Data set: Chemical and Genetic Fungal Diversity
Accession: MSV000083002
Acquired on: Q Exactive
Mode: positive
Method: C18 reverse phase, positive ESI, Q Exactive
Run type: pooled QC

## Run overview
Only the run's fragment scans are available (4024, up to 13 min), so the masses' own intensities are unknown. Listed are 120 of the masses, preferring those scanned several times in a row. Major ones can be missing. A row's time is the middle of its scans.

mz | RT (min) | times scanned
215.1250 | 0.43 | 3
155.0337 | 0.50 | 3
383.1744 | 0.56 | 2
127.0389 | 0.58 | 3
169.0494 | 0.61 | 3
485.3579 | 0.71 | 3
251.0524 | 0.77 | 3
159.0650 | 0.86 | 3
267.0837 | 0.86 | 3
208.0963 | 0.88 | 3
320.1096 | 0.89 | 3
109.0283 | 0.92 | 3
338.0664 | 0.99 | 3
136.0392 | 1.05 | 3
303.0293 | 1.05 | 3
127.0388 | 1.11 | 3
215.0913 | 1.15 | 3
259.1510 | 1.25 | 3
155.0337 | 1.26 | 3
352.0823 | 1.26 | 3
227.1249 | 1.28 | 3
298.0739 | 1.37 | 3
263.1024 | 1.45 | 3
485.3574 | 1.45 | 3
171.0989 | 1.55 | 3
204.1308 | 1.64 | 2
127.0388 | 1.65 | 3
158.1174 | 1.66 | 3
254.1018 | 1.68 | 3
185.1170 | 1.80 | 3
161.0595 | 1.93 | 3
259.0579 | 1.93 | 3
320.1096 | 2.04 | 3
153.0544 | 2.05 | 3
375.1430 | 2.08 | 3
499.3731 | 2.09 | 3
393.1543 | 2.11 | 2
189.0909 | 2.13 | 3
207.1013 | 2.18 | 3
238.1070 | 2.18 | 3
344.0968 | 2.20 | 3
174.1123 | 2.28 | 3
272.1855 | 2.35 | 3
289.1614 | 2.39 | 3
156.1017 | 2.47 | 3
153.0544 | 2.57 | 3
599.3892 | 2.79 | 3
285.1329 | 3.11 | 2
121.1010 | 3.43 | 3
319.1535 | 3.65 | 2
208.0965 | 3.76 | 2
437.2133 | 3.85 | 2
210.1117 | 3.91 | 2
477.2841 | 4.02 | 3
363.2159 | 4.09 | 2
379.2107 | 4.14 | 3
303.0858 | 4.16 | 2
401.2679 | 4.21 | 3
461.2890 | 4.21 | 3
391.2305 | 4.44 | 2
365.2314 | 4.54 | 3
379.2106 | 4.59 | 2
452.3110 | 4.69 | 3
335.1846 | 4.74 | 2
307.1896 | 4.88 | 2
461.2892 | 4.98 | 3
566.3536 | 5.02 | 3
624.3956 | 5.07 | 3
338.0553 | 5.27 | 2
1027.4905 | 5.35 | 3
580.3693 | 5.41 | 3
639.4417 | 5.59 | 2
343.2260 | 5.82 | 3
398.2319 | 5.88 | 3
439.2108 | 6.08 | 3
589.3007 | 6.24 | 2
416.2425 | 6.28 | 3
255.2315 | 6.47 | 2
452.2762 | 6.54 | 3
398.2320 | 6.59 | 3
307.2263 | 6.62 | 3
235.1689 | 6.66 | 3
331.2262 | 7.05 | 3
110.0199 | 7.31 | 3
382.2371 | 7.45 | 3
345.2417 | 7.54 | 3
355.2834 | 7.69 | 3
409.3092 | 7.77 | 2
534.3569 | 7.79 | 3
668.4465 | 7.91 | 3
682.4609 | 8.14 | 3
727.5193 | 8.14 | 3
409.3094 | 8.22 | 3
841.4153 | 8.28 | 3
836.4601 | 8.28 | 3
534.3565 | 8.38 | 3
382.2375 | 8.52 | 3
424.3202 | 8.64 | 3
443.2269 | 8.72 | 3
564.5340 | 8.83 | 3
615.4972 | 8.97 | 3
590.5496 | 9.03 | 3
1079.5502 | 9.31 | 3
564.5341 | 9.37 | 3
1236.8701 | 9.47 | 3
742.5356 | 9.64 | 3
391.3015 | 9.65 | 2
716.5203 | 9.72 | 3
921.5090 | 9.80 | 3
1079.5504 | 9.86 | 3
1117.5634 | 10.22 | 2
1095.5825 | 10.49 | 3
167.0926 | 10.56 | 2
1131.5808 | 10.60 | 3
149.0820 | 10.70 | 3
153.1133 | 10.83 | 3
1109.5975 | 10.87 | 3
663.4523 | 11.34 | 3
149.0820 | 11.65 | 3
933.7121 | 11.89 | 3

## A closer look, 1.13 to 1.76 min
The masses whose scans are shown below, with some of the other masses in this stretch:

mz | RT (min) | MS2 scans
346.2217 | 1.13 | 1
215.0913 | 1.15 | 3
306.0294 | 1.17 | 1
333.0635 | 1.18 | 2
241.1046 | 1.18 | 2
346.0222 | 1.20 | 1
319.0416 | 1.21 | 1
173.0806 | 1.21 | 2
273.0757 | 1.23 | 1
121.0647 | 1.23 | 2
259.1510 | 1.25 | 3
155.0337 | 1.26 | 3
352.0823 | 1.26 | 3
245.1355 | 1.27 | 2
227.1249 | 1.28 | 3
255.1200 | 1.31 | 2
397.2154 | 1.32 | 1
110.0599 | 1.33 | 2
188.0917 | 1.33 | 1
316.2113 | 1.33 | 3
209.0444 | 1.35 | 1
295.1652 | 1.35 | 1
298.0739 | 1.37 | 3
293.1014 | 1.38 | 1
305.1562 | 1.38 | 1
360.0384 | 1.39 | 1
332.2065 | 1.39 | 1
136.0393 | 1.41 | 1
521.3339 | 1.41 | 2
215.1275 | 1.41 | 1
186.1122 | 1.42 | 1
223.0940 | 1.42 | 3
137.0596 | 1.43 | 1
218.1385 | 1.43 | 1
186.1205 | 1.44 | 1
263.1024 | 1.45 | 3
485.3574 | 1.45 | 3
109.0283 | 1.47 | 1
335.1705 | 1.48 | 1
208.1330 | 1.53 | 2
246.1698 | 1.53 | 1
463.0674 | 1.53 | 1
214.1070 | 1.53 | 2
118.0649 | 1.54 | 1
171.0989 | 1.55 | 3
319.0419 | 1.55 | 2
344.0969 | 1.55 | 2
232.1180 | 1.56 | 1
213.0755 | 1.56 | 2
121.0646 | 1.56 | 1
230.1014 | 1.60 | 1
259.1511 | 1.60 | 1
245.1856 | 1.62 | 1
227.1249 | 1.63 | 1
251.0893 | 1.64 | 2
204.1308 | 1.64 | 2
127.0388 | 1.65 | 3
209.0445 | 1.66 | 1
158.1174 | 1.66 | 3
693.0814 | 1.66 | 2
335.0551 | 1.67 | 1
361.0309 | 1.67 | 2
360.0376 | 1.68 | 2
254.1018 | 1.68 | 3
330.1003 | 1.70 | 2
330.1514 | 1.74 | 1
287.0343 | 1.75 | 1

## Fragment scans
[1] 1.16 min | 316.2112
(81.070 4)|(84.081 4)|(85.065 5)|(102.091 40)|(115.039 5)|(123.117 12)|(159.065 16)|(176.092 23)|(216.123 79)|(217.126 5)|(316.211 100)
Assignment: Tentatively COC(=O)CCC(=O)OCCN1C(C)(C)CC(O)CC1(C)C (C16H29NO5, [M+H]+). Confidence 0.64.
Peak formulas, by exact mass:
- 81.070 = C6H9+
- 84.081 = C5H10N+
- 85.065 = C5H9O+
- 102.091 = C5H12NO+
- 115.039 = C5H7O3+
- 123.117 = C9H15+
- 159.065 = C7H11O4+
- 176.092 = C7H14NO4+
- 216.123 = C10H18NO4+
- 316.211 = C16H30NO5+ precursor
Structure candidates for C16H29NO5 [M+H]+, most likely first:
- COC(=O)CCC(=O)OCCN1C(C)(C)CC(O)CC1(C)C: 64%
- C=C(CC(=O)OC)OOCCN1C(C)(C)CC(O)CC1(C)C: 6%
- COC(=O)CCC(=O)OCCN1C(C)(C)CCC(O)C1(C)C: 3%
- something else: 27%

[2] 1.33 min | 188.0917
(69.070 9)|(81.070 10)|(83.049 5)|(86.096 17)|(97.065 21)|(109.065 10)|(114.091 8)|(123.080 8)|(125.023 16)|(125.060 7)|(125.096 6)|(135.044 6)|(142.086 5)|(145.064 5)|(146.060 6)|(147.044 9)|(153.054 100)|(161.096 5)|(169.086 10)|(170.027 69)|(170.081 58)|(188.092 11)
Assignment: Ion formula C8H14NO4+; adduct and structure open. Confidence 0.97.
Peak formulas, by exact mass:
- 69.070 = C5H9+
- 81.070 = C6H9+
- 83.049 = C5H7O+
- 97.065 = C6H9O+ loss of C2H5NO3
- 109.065 = C7H9O+ loss of CH5NO3
- 125.023 = C6H5O3+
- 125.060 = C7H9O2+ loss of CH5NO2
- 135.044 = C8H7O2+ loss of 2 H2O + NH3
- 153.054 = C8H9O3+ loss of H2O + NH3
- 170.081 = C8H12NO3+ loss of H2O
- 188.092 = C8H14NO4+ precursor

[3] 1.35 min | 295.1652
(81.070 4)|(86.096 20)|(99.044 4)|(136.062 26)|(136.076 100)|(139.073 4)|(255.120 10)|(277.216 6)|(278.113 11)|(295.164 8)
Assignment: Ion C15H23N2O4+, likely [M+H]+ of C15H22N2O4; structure open. Confidence 0.97. Class: Carboxylic acids and derivatives.
Peak formulas, by exact mass:
- 81.070 = C6H9+
- 86.096 = C5H12N+
- 99.044 = C5H7O2+
- 136.062 = C7H8N2O+•
- 136.076 = C8H10NO+
- 295.164 = C15H23N2O4+ precursor

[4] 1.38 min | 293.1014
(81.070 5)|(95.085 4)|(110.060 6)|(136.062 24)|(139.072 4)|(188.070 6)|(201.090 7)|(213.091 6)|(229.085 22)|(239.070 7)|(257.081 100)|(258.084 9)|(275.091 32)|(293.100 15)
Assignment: Level 3: C15H16O6 | [M+H]+ | Altenuene or isomer | COc1cc(O)c2c(c1)C1=CC(O)C(O)CC1(C)OC2=O. Class: Organoheterocyclic compounds > Benzopyrans.
Peak formulas, by exact mass:
- 201.090 = C13H13O2+ loss of C2H4O4
- 213.091 = C14H13O2+ loss of CH4O4
- 229.085 = C14H13O3+ loss of CH2O2 + H2O
- 239.070 = C15H11O3+ loss of 3 H2O
- 257.081 = C15H13O4+ loss of 2 H2O
- 275.091 = C15H15O5+ loss of H2O
- 293.100 = C15H17O6+ precursor

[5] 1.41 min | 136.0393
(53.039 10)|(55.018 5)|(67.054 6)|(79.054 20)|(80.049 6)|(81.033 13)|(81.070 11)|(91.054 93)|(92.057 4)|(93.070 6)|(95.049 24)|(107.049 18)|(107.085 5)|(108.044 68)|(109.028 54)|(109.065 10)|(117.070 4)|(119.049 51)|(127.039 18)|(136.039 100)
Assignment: Ion formula C7H6NO2+; adduct and structure open.

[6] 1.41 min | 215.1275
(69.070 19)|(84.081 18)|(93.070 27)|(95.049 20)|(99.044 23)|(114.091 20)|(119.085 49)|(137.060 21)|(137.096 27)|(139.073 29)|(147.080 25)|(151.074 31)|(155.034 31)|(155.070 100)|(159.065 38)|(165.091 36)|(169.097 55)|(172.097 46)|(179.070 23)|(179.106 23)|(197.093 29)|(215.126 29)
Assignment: Neutral losses: 2 H2O to 179.106, C4H8 to 159.065, C6H10O4 to 69.070. Low-mass fragments fit 172.097 C8H14NO3+, 169.097 C8H13N2O2+, 159.065 C7H11O4+, 155.070 C8H11O3+, 137.096 C9H13O+, 99.044 C5H7O2+, 95.049 C6H7O+, 93.070 C7H9+, 84.081 C5H10N+, 69.070 C5H9+.

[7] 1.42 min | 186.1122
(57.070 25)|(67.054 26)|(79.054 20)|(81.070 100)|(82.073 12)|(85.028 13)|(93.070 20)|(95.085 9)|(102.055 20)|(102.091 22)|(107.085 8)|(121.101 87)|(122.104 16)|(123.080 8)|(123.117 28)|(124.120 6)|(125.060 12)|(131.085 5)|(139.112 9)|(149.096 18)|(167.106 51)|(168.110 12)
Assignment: Ion C9H16NO3+, likely [M+H]+ of C9H15NO3; structure open. A better scan would help confirm this. Confidence 0.77.
Peak formulas, by exact mass:
- 57.070 = C4H9+
- 67.054 = C5H7+
- 79.054 = C6H7+
- 81.070 = C6H9+
- 85.028 = C4H5O2+
- 93.070 = C7H9+ loss of C2H7NO3
- 95.085 = C7H11+ loss of C2H5NO3
- 102.055 = C4H8NO2+ loss of C5H8O
- 102.091 = C5H12NO+ loss of C4H4O2
- 107.085 = C8H11+ loss of CH5NO3
- 123.080 = C8H11O+ loss of CH5NO2
- 125.060 = C7H9O2+ loss of C2H7NO
Structure candidates for C9H15NO3 [M+H]+, most likely first:
- CC(=O)CC(=O)NC(=O)CC(C)C (in silico): 6%
- 2-methyl-N-(3-oxobutanoyl)butanamide, CCC(C)C(=O)NC(=O)CC(C)=O: 5%
- N-(3-oxobutanoyl)pentanamide, CCCCC(=O)NC(=O)CC(C)=O: 4%
- something else: 85%

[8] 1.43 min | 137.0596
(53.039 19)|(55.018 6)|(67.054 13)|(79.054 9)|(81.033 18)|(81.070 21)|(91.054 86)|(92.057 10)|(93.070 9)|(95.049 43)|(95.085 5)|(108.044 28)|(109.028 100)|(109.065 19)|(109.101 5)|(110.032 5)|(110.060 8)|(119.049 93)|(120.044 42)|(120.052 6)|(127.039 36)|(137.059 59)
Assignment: Ion formula C8H9O2+; adduct and structure open. Confidence 1.00.
Peak formulas, by exact mass:
- 53.039 = C4H5+ loss of C4H4O2
- 55.018 = C3H3O+ loss of C5H6O
- 67.054 = C5H7+ loss of C3H2O2
- 79.054 = C6H7+ loss of C2H2O2
- 81.033 = C5H5O+ loss of C3H4O
- 81.070 = C6H9+ loss of C2O2
- 91.054 = C7H7+ loss of CH2O2
- 93.070 = C7H9+ loss of CO2
- 95.049 = C6H7O+ loss of C2H2O
- 109.028 = C6H5O2+ loss of C2H4
- 109.065 = C7H9O+ loss of CO
- 119.049 = C8H7O+ loss of H2O
- 137.059 = C8H9O2+ precursor

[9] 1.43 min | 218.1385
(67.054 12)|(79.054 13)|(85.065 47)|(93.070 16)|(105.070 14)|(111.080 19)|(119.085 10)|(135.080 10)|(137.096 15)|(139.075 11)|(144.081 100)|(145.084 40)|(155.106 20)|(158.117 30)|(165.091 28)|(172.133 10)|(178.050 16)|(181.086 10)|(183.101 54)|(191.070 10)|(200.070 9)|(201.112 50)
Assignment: Ion formula C10H20NO4+; adduct and structure open. Confidence 1.00.
Peak formulas, by exact mass:
- 67.054 = C5H7+
- 79.054 = C6H7+
- 85.065 = C5H9O+
- 93.070 = C7H9+
- 105.070 = C8H9+
- 111.080 = C7H11O+
- 119.085 = C9H11+
- 135.080 = C9H11O+
- 137.096 = C9H13O+
- 139.075 = C8H11O2+
- 155.106 = C9H15O2+ loss of CH5NO2
- 158.117 = C8H16NO2+ loss of C2H4O2
- 165.091 = C10H13O2+ loss of 2 H2O + NH3
- 172.133 = C9H18NO2+ loss of CH2O2
- 183.101 = C10H15O3+ loss of H2O + NH3
- 201.112 = C10H17O4+ loss of NH3

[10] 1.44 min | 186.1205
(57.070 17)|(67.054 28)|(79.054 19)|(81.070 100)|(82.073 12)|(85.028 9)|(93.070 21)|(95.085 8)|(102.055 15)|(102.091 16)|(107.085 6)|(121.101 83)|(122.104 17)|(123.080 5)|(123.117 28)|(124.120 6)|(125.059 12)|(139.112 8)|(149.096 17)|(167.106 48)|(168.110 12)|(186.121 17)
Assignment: Ion C10H17O3+, likely [M+H]+ of C10H16O3; structure open. The selected precursor is its M+1 isotope peak. Confidence 0.88.

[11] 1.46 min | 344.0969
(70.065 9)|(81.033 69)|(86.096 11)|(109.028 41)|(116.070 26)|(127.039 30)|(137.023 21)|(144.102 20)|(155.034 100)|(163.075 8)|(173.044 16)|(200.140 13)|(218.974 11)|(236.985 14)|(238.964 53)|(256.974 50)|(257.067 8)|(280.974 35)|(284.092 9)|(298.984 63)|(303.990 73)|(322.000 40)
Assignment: Tentative composition C14H18NO9+.

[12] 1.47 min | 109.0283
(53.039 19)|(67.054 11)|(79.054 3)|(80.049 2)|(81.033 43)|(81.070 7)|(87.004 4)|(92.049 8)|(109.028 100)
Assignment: [M+H-H2O]+ of C6H6O3; a weak lead is 5-Hydroxymethyl-2-furancarboxaldehyde, O=Cc1ccc(CO)o1 or something close to it. Confidence 0.54.
Peak formulas, by exact mass:
- 53.039 = C4H5+ loss of C2O2
- 81.033 = C5H5O+ loss of CO
- 109.028 = C6H5O2+ precursor
Structure candidates, most likely first:
- 5-Hydroxymethyl-2-furancarboxaldehyde, O=Cc1ccc(CO)o1 as [M+H-H2O]+: 27%
- 1,4-benzoquinone, O=C1C=CC(=O)C=C1 as [M+H]+: 4%
- something else: 69%

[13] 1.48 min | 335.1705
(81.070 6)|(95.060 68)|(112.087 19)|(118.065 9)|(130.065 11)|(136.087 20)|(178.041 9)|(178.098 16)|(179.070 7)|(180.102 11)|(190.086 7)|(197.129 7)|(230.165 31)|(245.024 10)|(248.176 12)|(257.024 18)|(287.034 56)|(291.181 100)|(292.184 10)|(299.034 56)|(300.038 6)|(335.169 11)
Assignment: Neutral losses: CO2 to 291.181. Low-mass fragments fit 136.087 C7H10N3+, 130.065 C9H8N+, 118.065 C8H8N+, 112.087 C5H10N3+, 95.060 C5H7N2+, 81.070 C6H9+.

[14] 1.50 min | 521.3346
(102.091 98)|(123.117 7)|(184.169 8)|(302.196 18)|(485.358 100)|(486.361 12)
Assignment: Tentative composition C30H46N2NaO4+. This ion alone may not settle the call. Confidence 0.77.
Peak formulas, by exact mass:
- 102.091 = C5H12NO+
- 123.117 = C9H15+
- 184.169 = C11H22NO+
- 302.196 = C16H27N2NaO2+•

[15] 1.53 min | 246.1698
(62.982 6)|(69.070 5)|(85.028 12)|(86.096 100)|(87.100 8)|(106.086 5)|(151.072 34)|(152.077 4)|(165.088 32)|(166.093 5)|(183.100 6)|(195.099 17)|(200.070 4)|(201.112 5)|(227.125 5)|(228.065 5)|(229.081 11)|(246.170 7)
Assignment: Tentative composition C12H24NO4+. A better scan would help confirm this. Confidence 0.85.
Peak formulas, by exact mass:
- 69.070 = C5H9+
- 85.028 = C4H5O2+
- 201.112 = C10H17O4+ loss of C2H7N
- 246.170 = C12H24NO4+ precursor

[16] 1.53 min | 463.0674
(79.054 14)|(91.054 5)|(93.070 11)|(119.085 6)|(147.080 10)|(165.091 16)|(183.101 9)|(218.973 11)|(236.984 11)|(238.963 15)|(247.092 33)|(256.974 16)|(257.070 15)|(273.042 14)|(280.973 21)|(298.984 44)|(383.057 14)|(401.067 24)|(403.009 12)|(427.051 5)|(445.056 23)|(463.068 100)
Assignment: Neutral losses: H2O to 445.056. Low-mass fragments fit 119.085 C9H11+, 93.070 C7H9+, 91.054 C7H7+, 79.054 C6H7+. Tentative formulas, best first: C15H20N4O9PS+, score 0.13.

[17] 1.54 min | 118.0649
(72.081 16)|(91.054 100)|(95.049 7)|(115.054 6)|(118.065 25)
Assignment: Ion formula C8H8N+; adduct and structure open. Confidence 1.00.
Peak formulas, by exact mass:
- 91.054 = C7H7+ loss of HCN
- 118.065 = C8H8N+ precursor

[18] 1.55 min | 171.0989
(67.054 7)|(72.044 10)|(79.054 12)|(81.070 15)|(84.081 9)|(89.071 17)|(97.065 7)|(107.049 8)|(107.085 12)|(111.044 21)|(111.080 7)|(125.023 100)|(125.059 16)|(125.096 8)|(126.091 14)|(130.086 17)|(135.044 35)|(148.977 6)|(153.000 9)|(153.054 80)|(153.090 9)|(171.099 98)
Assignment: Tentative composition C5H11N6O+. This spectrum alone may not be enough to confirm it. Some main peaks are unassigned, so the spectrum may be mixed.

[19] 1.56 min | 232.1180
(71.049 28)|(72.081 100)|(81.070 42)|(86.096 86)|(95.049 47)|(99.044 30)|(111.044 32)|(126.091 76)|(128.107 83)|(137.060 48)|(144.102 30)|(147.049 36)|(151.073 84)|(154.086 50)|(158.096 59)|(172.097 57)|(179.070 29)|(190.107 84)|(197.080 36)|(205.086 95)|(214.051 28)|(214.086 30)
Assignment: Tentative composition C10H18NO5+. Confidence 0.59.
Peak formulas, by exact mass:
- 71.049 = C4H7O+
- 72.081 = C4H10N+
- 81.070 = C6H9+
- 86.096 = C5H12N+
- 95.049 = C6H7O+
- 99.044 = C5H7O2+
- 111.044 = C6H7O2+
- 126.091 = C7H12NO+
- 128.107 = C7H14NO+
- 137.060 = C8H9O2+
- 144.102 = C7H14NO2+ loss of C3H4O3
- 154.086 = C8H12NO2+ loss of C2H6O3
- 172.097 = C8H14NO3+ loss of C2H4O2
- 179.070 = C10H11O3+ loss of 2 H2O + NH3
- 190.107 = C8H16NO4+ loss of C2H2O
- 197.080 = C10H13O4+ loss of H2O + NH3
Structure candidates for C10H17NO5 [M+H]+, most likely first:
- 2-acetamidooctanedioic acid, CC(=O)NC(CCCCCC(=O)O)C(=O)O: 10%
- something else: 90%

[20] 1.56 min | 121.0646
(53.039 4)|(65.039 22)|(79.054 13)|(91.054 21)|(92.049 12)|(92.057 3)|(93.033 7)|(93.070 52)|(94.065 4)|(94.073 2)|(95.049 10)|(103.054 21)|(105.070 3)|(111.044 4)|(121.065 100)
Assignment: Ion formula C8H9O+; adduct and structure open. Confidence 1.00. Class: Benzene and substituted derivatives.
Peak formulas, by exact mass:
- 53.039 = C4H5+ loss of C4H4O
- 65.039 = C5H5+ loss of C3H4O
- 79.054 = C6H7+ loss of C2H2O
- 91.054 = C7H7+ loss of CH2O
- 93.033 = C6H5O+ loss of C2H4
- 93.070 = C7H9+ loss of CO
- 95.049 = C6H7O+ loss of C2H2
- 103.054 = C8H7+ loss of H2O
- 121.065 = C8H9O+ precursor

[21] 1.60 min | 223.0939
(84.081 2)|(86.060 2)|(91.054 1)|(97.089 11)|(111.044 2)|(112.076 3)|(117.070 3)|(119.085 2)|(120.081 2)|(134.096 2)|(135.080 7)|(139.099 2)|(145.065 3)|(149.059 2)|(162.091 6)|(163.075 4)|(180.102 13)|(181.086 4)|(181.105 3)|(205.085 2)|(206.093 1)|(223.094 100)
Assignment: Neutral losses: H2O to 205.085. Low-mass fragments fit 120.081 C8H10N+, 112.076 C6H10NO+, 111.044 C6H7O2+, 86.060 C4H8NO+, 84.081 C5H10N+.

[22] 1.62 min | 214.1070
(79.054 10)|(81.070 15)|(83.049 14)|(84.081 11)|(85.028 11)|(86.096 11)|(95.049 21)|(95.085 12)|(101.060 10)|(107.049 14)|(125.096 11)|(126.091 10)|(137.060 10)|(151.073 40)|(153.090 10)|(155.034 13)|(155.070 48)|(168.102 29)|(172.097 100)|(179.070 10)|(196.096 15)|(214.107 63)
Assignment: Ion formula C10H16NO4+; adduct and structure open. Confidence 1.00.
Peak formulas, by exact mass:
- 79.054 = C6H7+
- 81.070 = C6H9+
- 83.049 = C5H7O+
- 85.028 = C4H5O2+
- 95.049 = C6H7O+
- 95.085 = C7H11+
- 101.060 = C5H9O2+
- 107.049 = C7H7O+
- 125.096 = C8H13O+ loss of C2H3NO3
- 137.060 = C8H9O2+ loss of C2H7NO2
- 153.090 = C9H13O2+ loss of CH3NO2
- 155.034 = C7H7O4+ loss of C3H9N
- 155.070 = C8H11O3+ loss of C2H5NO
- 168.102 = C9H14NO2+ loss of CH2O2
- 172.097 = C8H14NO3+ loss of C2H2O
- 179.070 = C10H11O3+ loss of H2O + NH3
- 196.096 = C10H14NO3+ loss of H2O
- 214.107 = C10H16NO4+ precursor

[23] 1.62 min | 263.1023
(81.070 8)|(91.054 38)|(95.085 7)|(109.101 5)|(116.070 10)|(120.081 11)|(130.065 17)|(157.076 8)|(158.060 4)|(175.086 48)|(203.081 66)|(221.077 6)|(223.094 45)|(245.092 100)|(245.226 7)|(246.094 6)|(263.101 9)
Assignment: Ion C13H15N2O4+, likely [M+H]+ of C13H14N2O4; structure open. Confidence 0.98. Class: Carboxylic acids and derivatives.
Peak formulas, by exact mass:
- 81.070 = C6H9+
- 91.054 = C7H7+
- 95.085 = C7H11+
- 116.070 = C5H10NO2+
- 120.081 = C8H10N+
- 130.065 = C9H8N+
- 157.076 = C10H9N2+
- 158.060 = C10H8NO+
- 175.086 = C10H11N2O+ loss of C3H4O3
- 203.081 = C11H11N2O2+ loss of C2H4O2
- 245.092 = C13H13N2O3+ loss of H2O
- 263.101 = C13H15N2O4+ precursor
Structure candidates for C13H14N2O4 [M+H]+, most likely first:
- O=C(O)CC1NC(=O)C(Cc2ccccc2)NC1=O: 46%
- something else: 54%

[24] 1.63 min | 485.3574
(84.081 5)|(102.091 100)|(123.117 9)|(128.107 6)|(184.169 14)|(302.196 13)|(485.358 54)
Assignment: Likely CC1(C)CC(OC(=O)CCC(=O)OC2CC(C)(C)N(CCO)C(C)(C)C2)CC(C)(C)N1CCO (C26H48N2O6, [M+H]+). Confidence 0.72. Class: Piperidines.
Peak formulas, by exact mass:
- 84.081 = C5H10N+ tetrahydropyridinium (piperidine type)
- 102.091 = C5H12NO+
- 123.117 = C9H15+
- 128.107 = C7H14NO+
- 184.169 = C11H22NO+ (*C1CC(C)(C)N(CCO)C(C)(C)C1)
- 302.196 = C15H28NO5+ (*OC(=O)CCC(=O)OC1CC(C)(C)N(CCO)C(C)(C)C1)
- 485.358 = C26H49N2O6+ precursor
Structure candidates for C26H48N2O6 [M+H]+, most likely first:
- CC1(C)CC(OC(=O)CCC(=O)OC2CC(C)(C)N(CCO)C(C)(C)C2)CC(C)(C)N1CCO: 72%
- CCON1C(C)(C)CC(OC(=O)CCC(=O)OC2CC(C)(C)N(OCC)C(C)(C)C2)CC1(C)C: 4%
- something else: 24%

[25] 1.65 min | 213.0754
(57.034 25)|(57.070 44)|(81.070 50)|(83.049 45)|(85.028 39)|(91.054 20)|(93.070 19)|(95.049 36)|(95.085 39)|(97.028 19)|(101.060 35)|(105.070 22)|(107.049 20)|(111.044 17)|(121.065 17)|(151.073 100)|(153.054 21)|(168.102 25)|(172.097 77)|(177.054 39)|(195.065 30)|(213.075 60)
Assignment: Neutral losses: H2O to 195.065, 2 H2O to 177.054, C2H4O2 to 153.054. Low-mass fragments fit 153.054 C8H9O3+, 121.065 C8H9O+, 111.044 C6H7O2+, 107.049 C7H7O+, 105.070 C8H9+, 101.060 C5H9O2+, 97.028 C5H5O2+, 95.085 C7H11+, 95.049 C6H7O+, 93.070 C7H9+, 91.054 C7H7+, 85.028 C4H5O2+, 83.049 C5H7O+, 81.070 C6H9+, 57.070 C4H9+, 57.034 C3H5O+.

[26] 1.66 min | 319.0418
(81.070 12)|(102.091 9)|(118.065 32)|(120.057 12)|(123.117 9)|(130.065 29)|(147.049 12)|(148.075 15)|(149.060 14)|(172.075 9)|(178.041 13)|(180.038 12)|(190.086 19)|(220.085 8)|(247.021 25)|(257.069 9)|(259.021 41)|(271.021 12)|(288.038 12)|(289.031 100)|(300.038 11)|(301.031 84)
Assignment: Reads as metal adduct ion. Confidence 0.62.

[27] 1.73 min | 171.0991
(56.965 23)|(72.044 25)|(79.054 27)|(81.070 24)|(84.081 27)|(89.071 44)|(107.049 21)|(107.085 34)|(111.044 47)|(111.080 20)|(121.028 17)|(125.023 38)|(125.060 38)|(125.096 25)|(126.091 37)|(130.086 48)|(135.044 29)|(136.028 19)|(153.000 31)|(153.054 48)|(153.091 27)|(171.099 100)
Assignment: Low-mass fragments fit 130.086 C6H12NO2+, 126.091 C7H12NO+, 125.060 C7H9O2+, 111.044 C6H7O2+.

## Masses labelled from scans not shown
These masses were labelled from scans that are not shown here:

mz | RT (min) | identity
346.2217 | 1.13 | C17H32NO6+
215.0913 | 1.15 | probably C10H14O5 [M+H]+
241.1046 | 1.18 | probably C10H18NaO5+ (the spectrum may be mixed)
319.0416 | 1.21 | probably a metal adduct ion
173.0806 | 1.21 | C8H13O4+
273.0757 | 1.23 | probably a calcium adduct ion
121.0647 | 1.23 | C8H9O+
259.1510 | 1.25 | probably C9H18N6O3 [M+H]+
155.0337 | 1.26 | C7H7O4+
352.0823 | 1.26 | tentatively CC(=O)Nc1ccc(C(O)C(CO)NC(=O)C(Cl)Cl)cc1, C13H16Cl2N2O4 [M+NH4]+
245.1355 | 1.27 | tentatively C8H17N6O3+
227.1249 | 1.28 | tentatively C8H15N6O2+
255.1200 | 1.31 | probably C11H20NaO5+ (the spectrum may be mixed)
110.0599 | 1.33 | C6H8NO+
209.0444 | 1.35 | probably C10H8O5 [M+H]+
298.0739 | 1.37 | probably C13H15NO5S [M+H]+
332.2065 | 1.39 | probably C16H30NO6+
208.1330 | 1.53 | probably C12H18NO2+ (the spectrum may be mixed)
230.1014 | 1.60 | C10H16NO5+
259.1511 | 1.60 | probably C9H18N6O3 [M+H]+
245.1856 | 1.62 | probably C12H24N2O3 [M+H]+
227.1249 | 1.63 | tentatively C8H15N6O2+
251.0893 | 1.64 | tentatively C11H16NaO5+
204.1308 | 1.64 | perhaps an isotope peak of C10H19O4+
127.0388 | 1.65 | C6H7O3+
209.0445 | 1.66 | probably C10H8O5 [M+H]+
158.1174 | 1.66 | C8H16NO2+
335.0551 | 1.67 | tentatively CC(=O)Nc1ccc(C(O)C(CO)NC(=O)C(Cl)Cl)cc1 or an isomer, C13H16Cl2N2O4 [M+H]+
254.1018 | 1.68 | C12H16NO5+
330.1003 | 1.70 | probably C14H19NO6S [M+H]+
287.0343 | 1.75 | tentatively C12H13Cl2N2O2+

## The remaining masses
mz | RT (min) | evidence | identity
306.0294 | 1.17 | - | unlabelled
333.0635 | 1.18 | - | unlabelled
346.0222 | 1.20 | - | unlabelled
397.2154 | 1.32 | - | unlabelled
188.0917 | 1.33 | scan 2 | C8H14NO4+
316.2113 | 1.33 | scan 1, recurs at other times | tentatively COC(=O)CCC(=O)OCCN1C(C)(C)CC(O)CC1(C)C, C16H29NO5 [M+H]+, usually a lab contaminant (perhaps background, or a peak's tail)
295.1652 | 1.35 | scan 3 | probably C15H22N2O4 [M+H]+
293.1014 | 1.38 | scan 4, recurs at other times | tentatively Altenuene or an isomer, C15H16O6 [M+H]+ (perhaps background, or a peak's tail)
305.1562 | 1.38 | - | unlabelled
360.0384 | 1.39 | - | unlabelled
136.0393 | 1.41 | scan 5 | probably C7H6NO2+
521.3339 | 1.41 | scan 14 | tentatively C30H46N2NaO4+
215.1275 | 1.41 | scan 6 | unlabelled
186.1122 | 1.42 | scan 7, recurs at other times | probably C9H15NO3 [M+H]+ (perhaps background, or a peak's tail)
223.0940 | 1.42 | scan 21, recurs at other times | unlabelled (perhaps background, or a peak's tail)
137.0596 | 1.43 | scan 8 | C8H9O2+
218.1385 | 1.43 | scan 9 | C10H20NO4+
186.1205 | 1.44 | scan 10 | perhaps an isotope peak of C10H17O3+
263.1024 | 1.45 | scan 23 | probably C13H14N2O4 [M+H]+
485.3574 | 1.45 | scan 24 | likely CC1(C)CC(OC(=O)CCC(=O)OC2CC(C)(C)N(CCO)C(C)(C)C2)CC(C)(C)N1CCO, C26H48N2O6 [M+H]+, usually a lab contaminant
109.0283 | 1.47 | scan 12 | tentatively 5-Hydroxymethyl-2-furancarboxaldehyde or an isomer, C6H6O3 [M+H-H2O]+
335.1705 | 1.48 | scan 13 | unlabelled
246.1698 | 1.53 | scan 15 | tentatively C12H24NO4+
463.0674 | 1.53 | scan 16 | unlabelled
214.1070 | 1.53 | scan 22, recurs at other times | C10H16NO4+ (perhaps background, or a peak's tail)
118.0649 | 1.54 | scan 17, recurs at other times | C8H8N+ (perhaps background, or a peak's tail)
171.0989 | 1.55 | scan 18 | tentatively C5H11N6O+ (the spectrum may be mixed)
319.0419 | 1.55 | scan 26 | probably a metal adduct ion
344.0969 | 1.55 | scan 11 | tentatively C14H18NO9+
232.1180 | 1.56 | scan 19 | tentatively C10H18NO5+
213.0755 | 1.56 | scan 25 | unlabelled
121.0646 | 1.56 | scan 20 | C8H9O+
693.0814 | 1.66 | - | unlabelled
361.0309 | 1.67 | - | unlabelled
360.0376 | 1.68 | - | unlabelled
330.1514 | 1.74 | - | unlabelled